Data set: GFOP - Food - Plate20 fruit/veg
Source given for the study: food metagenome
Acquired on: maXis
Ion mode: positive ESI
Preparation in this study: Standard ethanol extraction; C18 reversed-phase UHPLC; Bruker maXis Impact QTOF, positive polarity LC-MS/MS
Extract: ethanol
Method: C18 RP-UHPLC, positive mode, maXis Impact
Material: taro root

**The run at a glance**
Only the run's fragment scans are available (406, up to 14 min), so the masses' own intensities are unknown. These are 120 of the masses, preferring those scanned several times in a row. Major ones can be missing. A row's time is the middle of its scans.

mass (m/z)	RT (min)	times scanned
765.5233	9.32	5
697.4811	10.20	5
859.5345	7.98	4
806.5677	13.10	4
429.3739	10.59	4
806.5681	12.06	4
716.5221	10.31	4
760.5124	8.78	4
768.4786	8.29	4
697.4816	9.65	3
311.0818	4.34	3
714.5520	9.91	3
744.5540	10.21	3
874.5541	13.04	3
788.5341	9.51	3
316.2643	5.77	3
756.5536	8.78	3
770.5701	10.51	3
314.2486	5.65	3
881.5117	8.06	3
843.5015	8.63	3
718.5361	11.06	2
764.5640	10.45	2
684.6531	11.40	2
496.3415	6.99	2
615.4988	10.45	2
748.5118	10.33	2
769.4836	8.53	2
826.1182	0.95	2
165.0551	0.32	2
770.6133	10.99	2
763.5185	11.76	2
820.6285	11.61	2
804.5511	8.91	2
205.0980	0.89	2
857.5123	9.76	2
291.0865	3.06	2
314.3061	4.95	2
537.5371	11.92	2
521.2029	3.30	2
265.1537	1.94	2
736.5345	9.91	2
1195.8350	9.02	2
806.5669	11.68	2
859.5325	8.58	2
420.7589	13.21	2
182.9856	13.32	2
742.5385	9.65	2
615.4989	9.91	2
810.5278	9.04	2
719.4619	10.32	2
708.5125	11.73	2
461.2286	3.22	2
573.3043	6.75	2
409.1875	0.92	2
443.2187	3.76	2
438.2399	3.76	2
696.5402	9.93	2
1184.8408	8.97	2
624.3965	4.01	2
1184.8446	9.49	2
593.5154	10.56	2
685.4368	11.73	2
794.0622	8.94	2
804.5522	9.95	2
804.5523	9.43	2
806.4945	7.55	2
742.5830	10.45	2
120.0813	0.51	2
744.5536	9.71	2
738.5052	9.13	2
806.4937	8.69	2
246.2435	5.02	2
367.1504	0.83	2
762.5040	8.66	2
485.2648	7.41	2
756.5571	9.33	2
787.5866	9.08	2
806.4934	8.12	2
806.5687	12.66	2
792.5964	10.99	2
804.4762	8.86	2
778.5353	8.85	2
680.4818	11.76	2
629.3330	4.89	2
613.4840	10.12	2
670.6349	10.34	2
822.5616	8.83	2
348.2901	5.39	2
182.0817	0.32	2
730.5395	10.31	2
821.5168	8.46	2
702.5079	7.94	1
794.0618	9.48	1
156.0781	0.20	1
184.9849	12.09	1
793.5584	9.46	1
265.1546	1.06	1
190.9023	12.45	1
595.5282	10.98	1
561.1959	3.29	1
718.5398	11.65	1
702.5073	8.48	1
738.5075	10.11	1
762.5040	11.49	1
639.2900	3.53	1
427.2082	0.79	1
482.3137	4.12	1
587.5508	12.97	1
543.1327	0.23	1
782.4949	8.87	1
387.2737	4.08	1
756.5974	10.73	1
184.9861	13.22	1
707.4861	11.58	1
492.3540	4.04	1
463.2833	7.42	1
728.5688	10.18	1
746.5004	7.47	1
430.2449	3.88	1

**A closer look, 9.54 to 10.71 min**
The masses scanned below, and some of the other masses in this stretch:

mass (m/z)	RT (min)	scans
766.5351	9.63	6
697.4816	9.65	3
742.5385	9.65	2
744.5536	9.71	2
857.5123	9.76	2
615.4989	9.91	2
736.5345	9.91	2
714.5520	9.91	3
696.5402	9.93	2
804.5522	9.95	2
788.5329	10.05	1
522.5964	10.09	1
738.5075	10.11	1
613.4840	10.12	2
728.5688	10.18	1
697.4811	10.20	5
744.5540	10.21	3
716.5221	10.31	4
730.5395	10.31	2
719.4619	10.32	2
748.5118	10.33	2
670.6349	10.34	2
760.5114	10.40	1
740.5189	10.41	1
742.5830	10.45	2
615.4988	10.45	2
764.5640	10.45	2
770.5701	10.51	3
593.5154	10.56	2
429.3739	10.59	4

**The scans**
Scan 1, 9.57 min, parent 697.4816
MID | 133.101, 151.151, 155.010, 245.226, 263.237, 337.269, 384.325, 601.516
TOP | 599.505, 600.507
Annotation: Tentatively the lipid PA 36:4 (C39H69O8P, [M+H]+).
Annotated peaks: 133.101: C10H13+; 245.226: C18H29+; 263.237: C18H31O+; 599.505: C39H67O4+ (loss of H3PO4)

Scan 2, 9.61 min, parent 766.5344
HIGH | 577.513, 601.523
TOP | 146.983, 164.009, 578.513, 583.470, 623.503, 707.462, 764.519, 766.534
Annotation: Tentative composition C41H78NNaO8P+.
Annotated peaks: 146.983: C2H5NaO4P+; 164.009: C2H8NNaO4P+; 707.462: C38H69NaO8P+ (loss of C3H9N); 766.534: C41H78NNaO8P+ precursor

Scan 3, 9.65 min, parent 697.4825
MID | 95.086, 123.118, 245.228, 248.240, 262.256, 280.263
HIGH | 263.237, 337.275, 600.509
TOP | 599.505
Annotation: Tentatively the lipid PA 36:4 (C39H69O8P, [M+H]+).
Annotated peaks: 95.086: C7H11+; 123.118: C9H15+; 245.228: C18H29+; 263.237: C18H31O+; 337.275: C21H37O3+; 599.505: C39H67O4+ (loss of H3PO4)

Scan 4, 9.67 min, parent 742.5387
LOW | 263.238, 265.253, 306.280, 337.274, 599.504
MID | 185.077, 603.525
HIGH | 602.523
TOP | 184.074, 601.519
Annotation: Ion formula C41H77NO8P+; adduct and structure open. Class: Glycerophospholipids.
Annotated peaks: 184.074: C5H15NO4P+; 601.519: C39H69O4+

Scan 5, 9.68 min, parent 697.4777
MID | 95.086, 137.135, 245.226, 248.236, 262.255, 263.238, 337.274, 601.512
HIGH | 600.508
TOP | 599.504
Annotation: Tentatively the lipid PA 36:4 (C39H69O8P, [M+H]+).
Annotated peaks: 95.086: C7H11+; 245.226: C18H29+; 263.238: C18H31O+; 337.274: C21H37O3+; 599.504: C39H67O4+ (loss of H3PO4)

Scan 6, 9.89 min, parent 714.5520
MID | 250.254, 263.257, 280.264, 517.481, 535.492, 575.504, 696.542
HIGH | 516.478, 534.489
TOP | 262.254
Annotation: Tentatively the lipid HexCer 34:2;O3 (C40H75NO9, [M+H]+).
Annotated peaks: 250.254: C17H32N+; 262.254: C18H32N+; 280.264: C18H34NO+; 516.478: C34H62NO2+; 534.489: C34H64NO3+; 575.504: C37H67O4+; 696.542: C40H74NO8+ (loss of H2O)

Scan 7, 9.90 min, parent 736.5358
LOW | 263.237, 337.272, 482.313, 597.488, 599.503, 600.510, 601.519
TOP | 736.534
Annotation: Comes out with scan 6, and together they fit one molecule, C40H75NO9, as [M+H]+ there and [M+Na]+ here. Tentatively the lipid HexCer 34:2;O3 (C40H75NO9, [M+Na]+). This ion alone may not settle the call.

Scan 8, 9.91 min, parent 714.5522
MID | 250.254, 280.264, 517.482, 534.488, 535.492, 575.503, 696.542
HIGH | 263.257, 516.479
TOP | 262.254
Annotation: Tentatively the lipid HexCer 34:2;O3 (C40H75NO9, [M+H]+).
Annotated peaks: 250.254: C17H32N+; 262.254: C18H32N+; 280.264: C18H34NO+; 516.479: C34H62NO2+; 534.488: C34H64NO3+; 575.503: C37H67O4+; 696.542: C40H74NO8+ (loss of H2O)

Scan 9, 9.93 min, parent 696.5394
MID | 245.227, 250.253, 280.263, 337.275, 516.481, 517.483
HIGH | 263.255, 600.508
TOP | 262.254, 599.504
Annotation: Elutes with scan 6, and together they fit one molecule, C40H75NO9, as [M+H]+ there and [M+H-H2O]+ here. That would make the ion C40H74NO8+.
Annotated peaks: 245.227: C18H29+; 250.253: C17H32N+; 262.254: C18H32N+; 280.263: C18H34NO+; 337.275: C21H37O3+; 516.481: C34H62NO2+; 599.504: C39H67O4+

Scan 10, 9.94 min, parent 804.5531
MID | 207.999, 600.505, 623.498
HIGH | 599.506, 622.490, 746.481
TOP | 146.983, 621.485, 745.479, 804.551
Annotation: Tentatively the lipid PC 36:4 (C44H80NO8P, [M+Na]+).
Annotated peaks: 146.983: C2H5NaO4P+; 207.999: C3H8NNaO6P+; 745.479: C41H71NaO8P+ (loss of C3H9N); 804.551: C44H80NNaO8P+ precursor

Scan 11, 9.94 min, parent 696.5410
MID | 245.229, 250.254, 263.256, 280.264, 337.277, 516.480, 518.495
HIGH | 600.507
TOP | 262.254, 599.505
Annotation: Comes out with scan 6, and the two masses fit one molecule, C40H75NO9, as [M+H]+ there and [M+H-H2O]+ here. From this scan alone: Tentatively the lipid HexCer 34:3;O2 (C40H73NO8, [M+H]+).
Annotated peaks: 245.229: C18H29+; 250.254: C17H32N+; 262.254: C18H32N+; 280.264: C18H34NO+; 516.480: C34H62NO2+; 518.495: C34H64NO2+; 599.505: C39H67O4+

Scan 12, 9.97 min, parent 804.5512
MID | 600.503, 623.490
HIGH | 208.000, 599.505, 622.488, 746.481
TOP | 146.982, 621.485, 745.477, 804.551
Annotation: Tentatively the lipid PC 36:4 (C44H80NO8P, [M+Na]+).
Annotated peaks: 146.982: C2H5NaO4P+; 600.503: C38H66NO4+; 745.477: C41H71NaO8P+ (loss of C3H9N); 804.551: C44H80NNaO8P+ precursor

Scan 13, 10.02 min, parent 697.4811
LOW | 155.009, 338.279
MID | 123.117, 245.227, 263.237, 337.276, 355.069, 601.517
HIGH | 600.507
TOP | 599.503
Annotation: Tentatively the lipid PA 36:4 (C39H69O8P, [M+H]+).
Annotated peaks: 123.117: C9H15+; 245.227: C18H29+; 263.237: C18H31O+; 337.276: C21H37O3+; 599.503: C39H67O4+ (loss of H3PO4); 601.517: C39H69O4+ (loss of HO4P)

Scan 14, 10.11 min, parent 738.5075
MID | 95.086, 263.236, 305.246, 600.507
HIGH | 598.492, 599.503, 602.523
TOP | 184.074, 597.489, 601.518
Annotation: Ion formula C41H73NO8P+; adduct and structure open. Class: Glycerophospholipids.
Annotated peaks: 95.086: C7H11+; 184.074: C5H15NO4P+; 263.236: C18H31O+; 597.489: C39H65O4+; 599.503: C39H67O4+; 601.518: C39H69O4+

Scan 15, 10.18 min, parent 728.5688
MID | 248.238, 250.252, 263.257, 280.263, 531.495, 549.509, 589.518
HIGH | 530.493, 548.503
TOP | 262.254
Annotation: Likely formula C41H77NO9 ([M+H]+, ion C41H78NO9+). Class: Sphingolipids.
Annotated peaks: 248.238: C17H30N+; 250.252: C17H32N+; 262.254: C18H32N+; 280.263: C18H34NO+; 530.493: C35H64NO2+; 548.503: C35H66NO3+; 549.509: C39H65O+; 589.518: C38H69O4+

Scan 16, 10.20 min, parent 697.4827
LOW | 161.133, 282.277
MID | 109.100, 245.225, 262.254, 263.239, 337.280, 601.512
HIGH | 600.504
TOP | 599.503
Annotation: Tentatively the lipid PA 36:4 (C39H69O8P, [M+H]+).
Annotated peaks: 245.225: C18H29+; 263.239: C18H31O+; 599.503: C39H67O4+ (loss of H3PO4)

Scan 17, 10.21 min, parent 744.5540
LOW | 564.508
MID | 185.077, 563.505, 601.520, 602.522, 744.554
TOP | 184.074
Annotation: Ion formula C41H79NO8P+; adduct and structure open. Class: Glycerophospholipids.
Annotated peaks: 184.074: C5H15NO4P+; 563.505: C36H67O4+; 601.520: C39H69O4+; 744.554: C41H79NO8P+ precursor

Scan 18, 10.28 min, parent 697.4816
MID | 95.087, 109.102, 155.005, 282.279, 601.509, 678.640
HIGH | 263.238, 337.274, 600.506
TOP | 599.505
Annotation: Tentatively the lipid PA 36:4 (C39H69O8P, [M+H]+).
Annotated peaks: 95.087: C7H11+; 109.102: C8H13+; 263.238: C18H31O+; 337.274: C21H37O3+; 599.505: C39H67O4+ (loss of H3PO4)

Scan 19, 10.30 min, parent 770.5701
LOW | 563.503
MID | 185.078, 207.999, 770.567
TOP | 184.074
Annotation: Ion formula C43H81NO8P+; adduct and structure open. Class: Glycerophospholipids.
Annotated peaks: 184.074: C5H15NO4P+; 770.567: C43H81NO8P+ precursor

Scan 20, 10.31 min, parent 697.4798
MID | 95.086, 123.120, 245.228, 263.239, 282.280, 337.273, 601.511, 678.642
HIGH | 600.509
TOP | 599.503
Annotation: Tentatively the lipid PA 36:4 (C39H69O8P, [M+H]+).
Annotated peaks: 95.086: C7H11+; 245.228: C18H29+; 263.239: C18H31O+; 337.273: C21H37O3+; 599.503: C39H67O4+ (loss of H3PO4)

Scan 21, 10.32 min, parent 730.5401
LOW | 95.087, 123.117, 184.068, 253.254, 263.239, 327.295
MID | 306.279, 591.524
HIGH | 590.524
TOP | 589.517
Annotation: Lipid: PE 35:2 (C40H76NO8P, [M+H]+).
Annotated peaks: 253.254: C17H33O+; 306.279: C20H36NO+; 589.517: C38H69O4+

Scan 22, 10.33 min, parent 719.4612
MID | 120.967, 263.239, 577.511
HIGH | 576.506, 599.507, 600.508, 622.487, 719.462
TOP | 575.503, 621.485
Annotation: Tentative composition C39H69NaO8P+.
Annotated peaks: 263.239: C18H31O+; 599.507: C37H68NaO4+; 621.485: C39H66NaO4+ (loss of H3PO4); 719.462: C39H69NaO8P+ precursor

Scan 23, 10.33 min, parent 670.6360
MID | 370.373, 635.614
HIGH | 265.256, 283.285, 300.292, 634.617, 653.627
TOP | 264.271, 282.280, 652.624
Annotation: Likely formula C41H83NO5 ([M+H]+, ion C41H84NO5+). A better scan would help confirm this.
Annotated peaks: 264.271: C18H34N+; 282.280: C18H36NO+; 300.292: C18H38NO2+; 634.617: C41H80NO3+ (loss of 2 H2O); 652.624: C41H82NO4+ (loss of H2O)

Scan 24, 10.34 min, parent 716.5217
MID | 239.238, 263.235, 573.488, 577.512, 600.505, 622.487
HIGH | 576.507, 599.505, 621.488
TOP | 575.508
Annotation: PE 34:2, C39H74NO8P, [M+H]+; phosphatidylethanolamine by its class-specific fragments. Sum composition; the individual chains are not resolved.
Annotated peaks: 239.238: C16H31O+; 573.488: C37H65O4+; 575.508: C37H67O4+; 621.488: C34H70O7P+ (loss of C5H5NO); 622.487: C33H69NO7P+ (loss of C6H6O)

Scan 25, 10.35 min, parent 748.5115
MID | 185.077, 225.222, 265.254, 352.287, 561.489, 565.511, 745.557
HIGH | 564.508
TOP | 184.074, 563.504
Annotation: [M+H]+ of PS 33:1, C39H74NO10P (rule-based lipid annotation). Only the total of carbons and double bonds is known.
Annotated peaks: 225.222: C15H29O+; 265.254: C18H33O+; 352.287: C21H38NO3+; 561.489: C36H65O4+; 563.504: C36H67O4+

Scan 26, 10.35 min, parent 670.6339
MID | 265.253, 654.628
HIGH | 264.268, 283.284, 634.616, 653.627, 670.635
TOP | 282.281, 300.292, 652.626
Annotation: Likely formula C41H83NO5 ([M+H]+, ion C41H84NO5+).
Annotated peaks: 264.268: C18H34N+; 265.253: C18H33O+; 282.281: C18H36NO+; 300.292: C18H38NO2+; 634.616: C41H80NO3+ (loss of 2 H2O); 652.626: C41H82NO4+ (loss of H2O); 670.635: C41H84NO5+ precursor

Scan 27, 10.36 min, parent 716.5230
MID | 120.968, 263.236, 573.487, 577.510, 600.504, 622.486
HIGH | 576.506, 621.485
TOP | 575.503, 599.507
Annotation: Level 3: PE 34:2 | C39H74NO8P | [M+H]+.
Annotated peaks: 120.968: C2H2O4P+; 263.236: C18H31O+; 573.487: C37H65O4+; 575.503: C37H67O4+; 600.504: C38H66NO4+; 621.485: C34H70O7P+ (loss of C5H5NO)

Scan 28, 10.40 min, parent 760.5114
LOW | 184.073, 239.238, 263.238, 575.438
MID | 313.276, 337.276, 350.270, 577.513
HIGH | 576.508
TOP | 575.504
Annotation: phosphatidylserine; PS 34:2; C40H74NO10P; [M+H]+. Only the total of carbons and double bonds is known.
Annotated peaks: 239.238: C16H31O+; 263.238: C18H31O+; 313.276: C19H37O3+; 337.276: C21H37O3+; 350.270: C21H36NO3+; 575.504: C37H67O4+

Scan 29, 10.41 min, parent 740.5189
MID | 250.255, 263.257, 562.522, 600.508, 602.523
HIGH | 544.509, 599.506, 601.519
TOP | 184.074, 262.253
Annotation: Tentative composition C41H75NO8P+.
Annotated peaks: 184.074: C5H15NO4P+; 250.255: C17H32N+; 262.253: C18H32N+; 544.509: C36H66NO2+; 562.522: C36H68NO3+; 599.506: C39H67O4+; 601.519: C39H69O4+

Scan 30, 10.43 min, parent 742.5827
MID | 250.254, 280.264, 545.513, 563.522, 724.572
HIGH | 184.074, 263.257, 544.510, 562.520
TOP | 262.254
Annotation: Likely formula C42H79NO9 ([M+H]+, ion C42H80NO9+). Class: Sphingolipids.
Annotated peaks: 250.254: C17H32N+; 262.254: C18H32N+; 280.264: C18H34NO+; 544.510: C36H66NO2+; 562.520: C36H68NO3+; 724.572: C42H78NO8+ (loss of H2O)

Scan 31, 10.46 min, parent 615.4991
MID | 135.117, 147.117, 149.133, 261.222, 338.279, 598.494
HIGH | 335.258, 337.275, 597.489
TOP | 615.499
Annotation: Ion formula C39H67O5+; adduct and structure open. Class: Glycerolipids.
Annotated peaks: 135.117: C10H15+; 147.117: C11H15+; 149.133: C11H17+; 261.222: C18H29O+; 335.258: C21H35O3+; 337.275: C21H37O3+; 597.489: C39H65O4+ (loss of H2O); 615.499: C39H67O5+ precursor

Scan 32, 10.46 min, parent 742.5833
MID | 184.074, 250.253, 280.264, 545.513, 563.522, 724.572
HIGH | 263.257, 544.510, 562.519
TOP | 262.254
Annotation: Likely formula C42H79NO9 ([M+H]+, ion C42H80NO9+). Class: Sphingolipids.
Annotated peaks: 250.253: C17H32N+; 262.254: C18H32N+; 280.264: C18H34NO+; 544.510: C36H66NO2+; 562.519: C36H68NO3+; 724.572: C42H78NO8+ (loss of H2O)

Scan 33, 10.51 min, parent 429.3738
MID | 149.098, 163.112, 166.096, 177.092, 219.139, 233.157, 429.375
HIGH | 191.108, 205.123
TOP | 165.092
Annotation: Ion formula C29H49O2+; adduct and structure open. Class: Prenol lipids.
Annotated peaks: 149.098: C10H13O+; 163.112: C11H15O+; 165.092: C10H13O2+; 177.092: C11H13O2+; 191.108: C12H15O2+; 205.123: C13H17O2+; 219.139: C14H19O2+; 429.375: C29H49O2+ precursor
Candidates, with the chance of each: Cc1c(C)c2c(c(C)c1O)C=CC(C)(CCCC(C)CCCC(C)CCCC(C)C)O2 as [M+H]+ 12%; Tocopherylquinone, CC1=C(C)C(=O)C(CCC(C)(O)CCCC(C)CCCC(C)CCCC(C)C)=C(C)C1=O as [M+H-H2O]+ 9%; Cc1c(C)c2c(c(C)c1O)CCC(C)(CCCC(C)CCCC(C)CCCC(C)(C)O)O2 as [M+H-H2O]+ 4%; 13-hydroxy-alpha-tocopherol, Cc1c(C)c2c(c(C)c1O)CCC(C)(CCCC(C)CCCC(C)CCCC(C)CO)O2 as [M+H-H2O]+ 3%; none of these 72%

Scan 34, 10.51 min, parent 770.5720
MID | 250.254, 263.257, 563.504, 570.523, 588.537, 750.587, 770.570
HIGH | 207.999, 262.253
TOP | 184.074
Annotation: Tentative composition C43H81NO8P+. Class: Glycerophospholipids.
Annotated peaks: 184.074: C5H15NO4P+; 250.254: C17H32N+; 262.253: C18H32N+; 563.504: C36H67O4+; 588.537: C38H70NO3+; 770.570: C43H81NO8P+ precursor

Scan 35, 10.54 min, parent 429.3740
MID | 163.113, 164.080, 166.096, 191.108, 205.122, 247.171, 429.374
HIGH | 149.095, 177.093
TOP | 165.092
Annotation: Ion formula C29H49O2+; adduct and structure open.
Annotated peaks: 149.095: C10H13O+; 163.113: C11H15O+; 165.092: C10H13O2+; 191.108: C12H15O2+; 205.122: C13H17O2+; 247.171: C16H23O2+; 429.374: C29H49O2+ precursor
Candidates, with the chance of each: Cc1c(C)c2c(c(C)c1O)C=CC(C)(CCCC(C)CCCC(C)CCCC(C)C)O2 as [M+H]+ 12%; Tocopherylquinone, CC1=C(C)C(=O)C(CCC(C)(O)CCCC(C)CCCC(C)CCCC(C)C)=C(C)C1=O as [M+H-H2O]+ 9%; Cc1c(C)c2c(c(C)c1O)CCC(C)(CCCC(C)CCCC(C)CCCC(C)(C)O)O2 as [M+H-H2O]+ 4%; 13-hydroxy-alpha-tocopherol, Cc1c(C)c2c(c(C)c1O)CCC(C)(CCCC(C)CCCC(C)CCCC(C)CO)O2 as [M+H-H2O]+ 3%; none of these 72%

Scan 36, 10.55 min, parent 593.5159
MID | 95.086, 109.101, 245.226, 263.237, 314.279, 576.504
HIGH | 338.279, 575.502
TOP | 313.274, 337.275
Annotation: Tentative composition C37H69O5+.
Annotated peaks: 95.086: C7H11+; 109.101: C8H13+; 245.226: C18H29+; 263.237: C18H31O+; 313.274: C19H37O3+; 337.275: C21H37O3+; 575.502: C37H67O4+ (loss of H2O)

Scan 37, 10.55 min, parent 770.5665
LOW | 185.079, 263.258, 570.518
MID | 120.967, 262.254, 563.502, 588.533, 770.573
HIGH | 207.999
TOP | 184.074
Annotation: Tentative composition C43H81NO8P+.
Annotated peaks: 184.074: C5H15NO4P+; 262.254: C18H32N+; 563.502: C36H67O4+; 770.573: C43H81NO8P+ precursor

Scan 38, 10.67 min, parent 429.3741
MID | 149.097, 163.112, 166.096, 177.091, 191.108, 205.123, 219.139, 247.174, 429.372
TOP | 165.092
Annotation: Ion formula C29H49O2+; adduct and structure open.
Annotated peaks: 149.097: C10H13O+; 163.112: C11H15O+; 165.092: C10H13O2+; 177.091: C11H13O2+; 191.108: C12H15O2+; 205.123: C13H17O2+; 219.139: C14H19O2+; 429.372: C29H49O2+ precursor

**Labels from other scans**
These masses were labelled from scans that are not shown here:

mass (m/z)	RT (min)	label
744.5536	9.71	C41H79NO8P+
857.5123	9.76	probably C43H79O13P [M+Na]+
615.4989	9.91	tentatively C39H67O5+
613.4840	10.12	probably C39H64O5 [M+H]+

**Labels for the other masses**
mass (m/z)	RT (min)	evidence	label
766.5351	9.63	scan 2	tentatively C41H78NNaO8P+
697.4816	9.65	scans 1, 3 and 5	tentatively PA 36:4, C39H69O8P [M+H]+
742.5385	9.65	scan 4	C41H77NO8P+
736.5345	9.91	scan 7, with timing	probably [M+Na]+ of the molecule that gives 714.5520 (tentatively HexCer 34:2;O3)
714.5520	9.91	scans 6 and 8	tentatively HexCer 34:2;O3, C40H75NO9 [M+H]+
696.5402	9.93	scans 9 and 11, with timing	tentatively HexCer 34:3;O2, C40H73NO8 [M+H]+, though it may just be [M+H-H2O]+ of the molecule that gives 714.5520 (tentatively HexCer 34:2;O3)
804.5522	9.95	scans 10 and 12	tentatively PC 36:4, C44H80NO8P [M+Na]+
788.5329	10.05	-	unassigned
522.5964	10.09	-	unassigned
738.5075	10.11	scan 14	C41H73NO8P+
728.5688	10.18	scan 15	probably C41H77NO9 [M+H]+
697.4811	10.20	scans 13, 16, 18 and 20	tentatively PA 36:4, C39H69O8P [M+H]+
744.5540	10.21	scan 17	C41H79NO8P+
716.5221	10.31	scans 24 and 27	PE 34:2, C39H74NO8P [M+H]+
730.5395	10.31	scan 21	PE 35:2, C40H76NO8P [M+H]+
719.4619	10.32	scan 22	tentatively C39H69NaO8P+
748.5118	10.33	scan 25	PS 33:1, C39H74NO10P [M+H]+
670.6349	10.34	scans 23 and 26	probably C41H83NO5 [M+H]+
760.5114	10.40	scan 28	PS 34:2, C40H74NO10P [M+H]+
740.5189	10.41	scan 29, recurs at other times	tentatively C41H75NO8P+ (perhaps background, or a peak's tail)
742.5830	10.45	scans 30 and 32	probably C42H79NO9 [M+H]+
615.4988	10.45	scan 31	C39H67O5+
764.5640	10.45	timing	probably [M+Na]+ of the molecule that gives 742.5830 (C42H79NO9)
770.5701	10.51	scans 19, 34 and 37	C43H81NO8P+
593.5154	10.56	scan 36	tentatively C37H69O5+
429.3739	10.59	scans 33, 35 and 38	C29H49O2+

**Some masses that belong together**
- At 9.91 min, 2 masses probably come from one molecule, tentatively HexCer 34:2;O3 (C40H75NO9): 714.5520 [M+H]+ and 736.5345 [M+Na]+.
- At 10.45 min, 2 masses probably come from one molecule, C42H79NO9: 742.5830 [M+H]+ and 764.5640 [M+Na]+.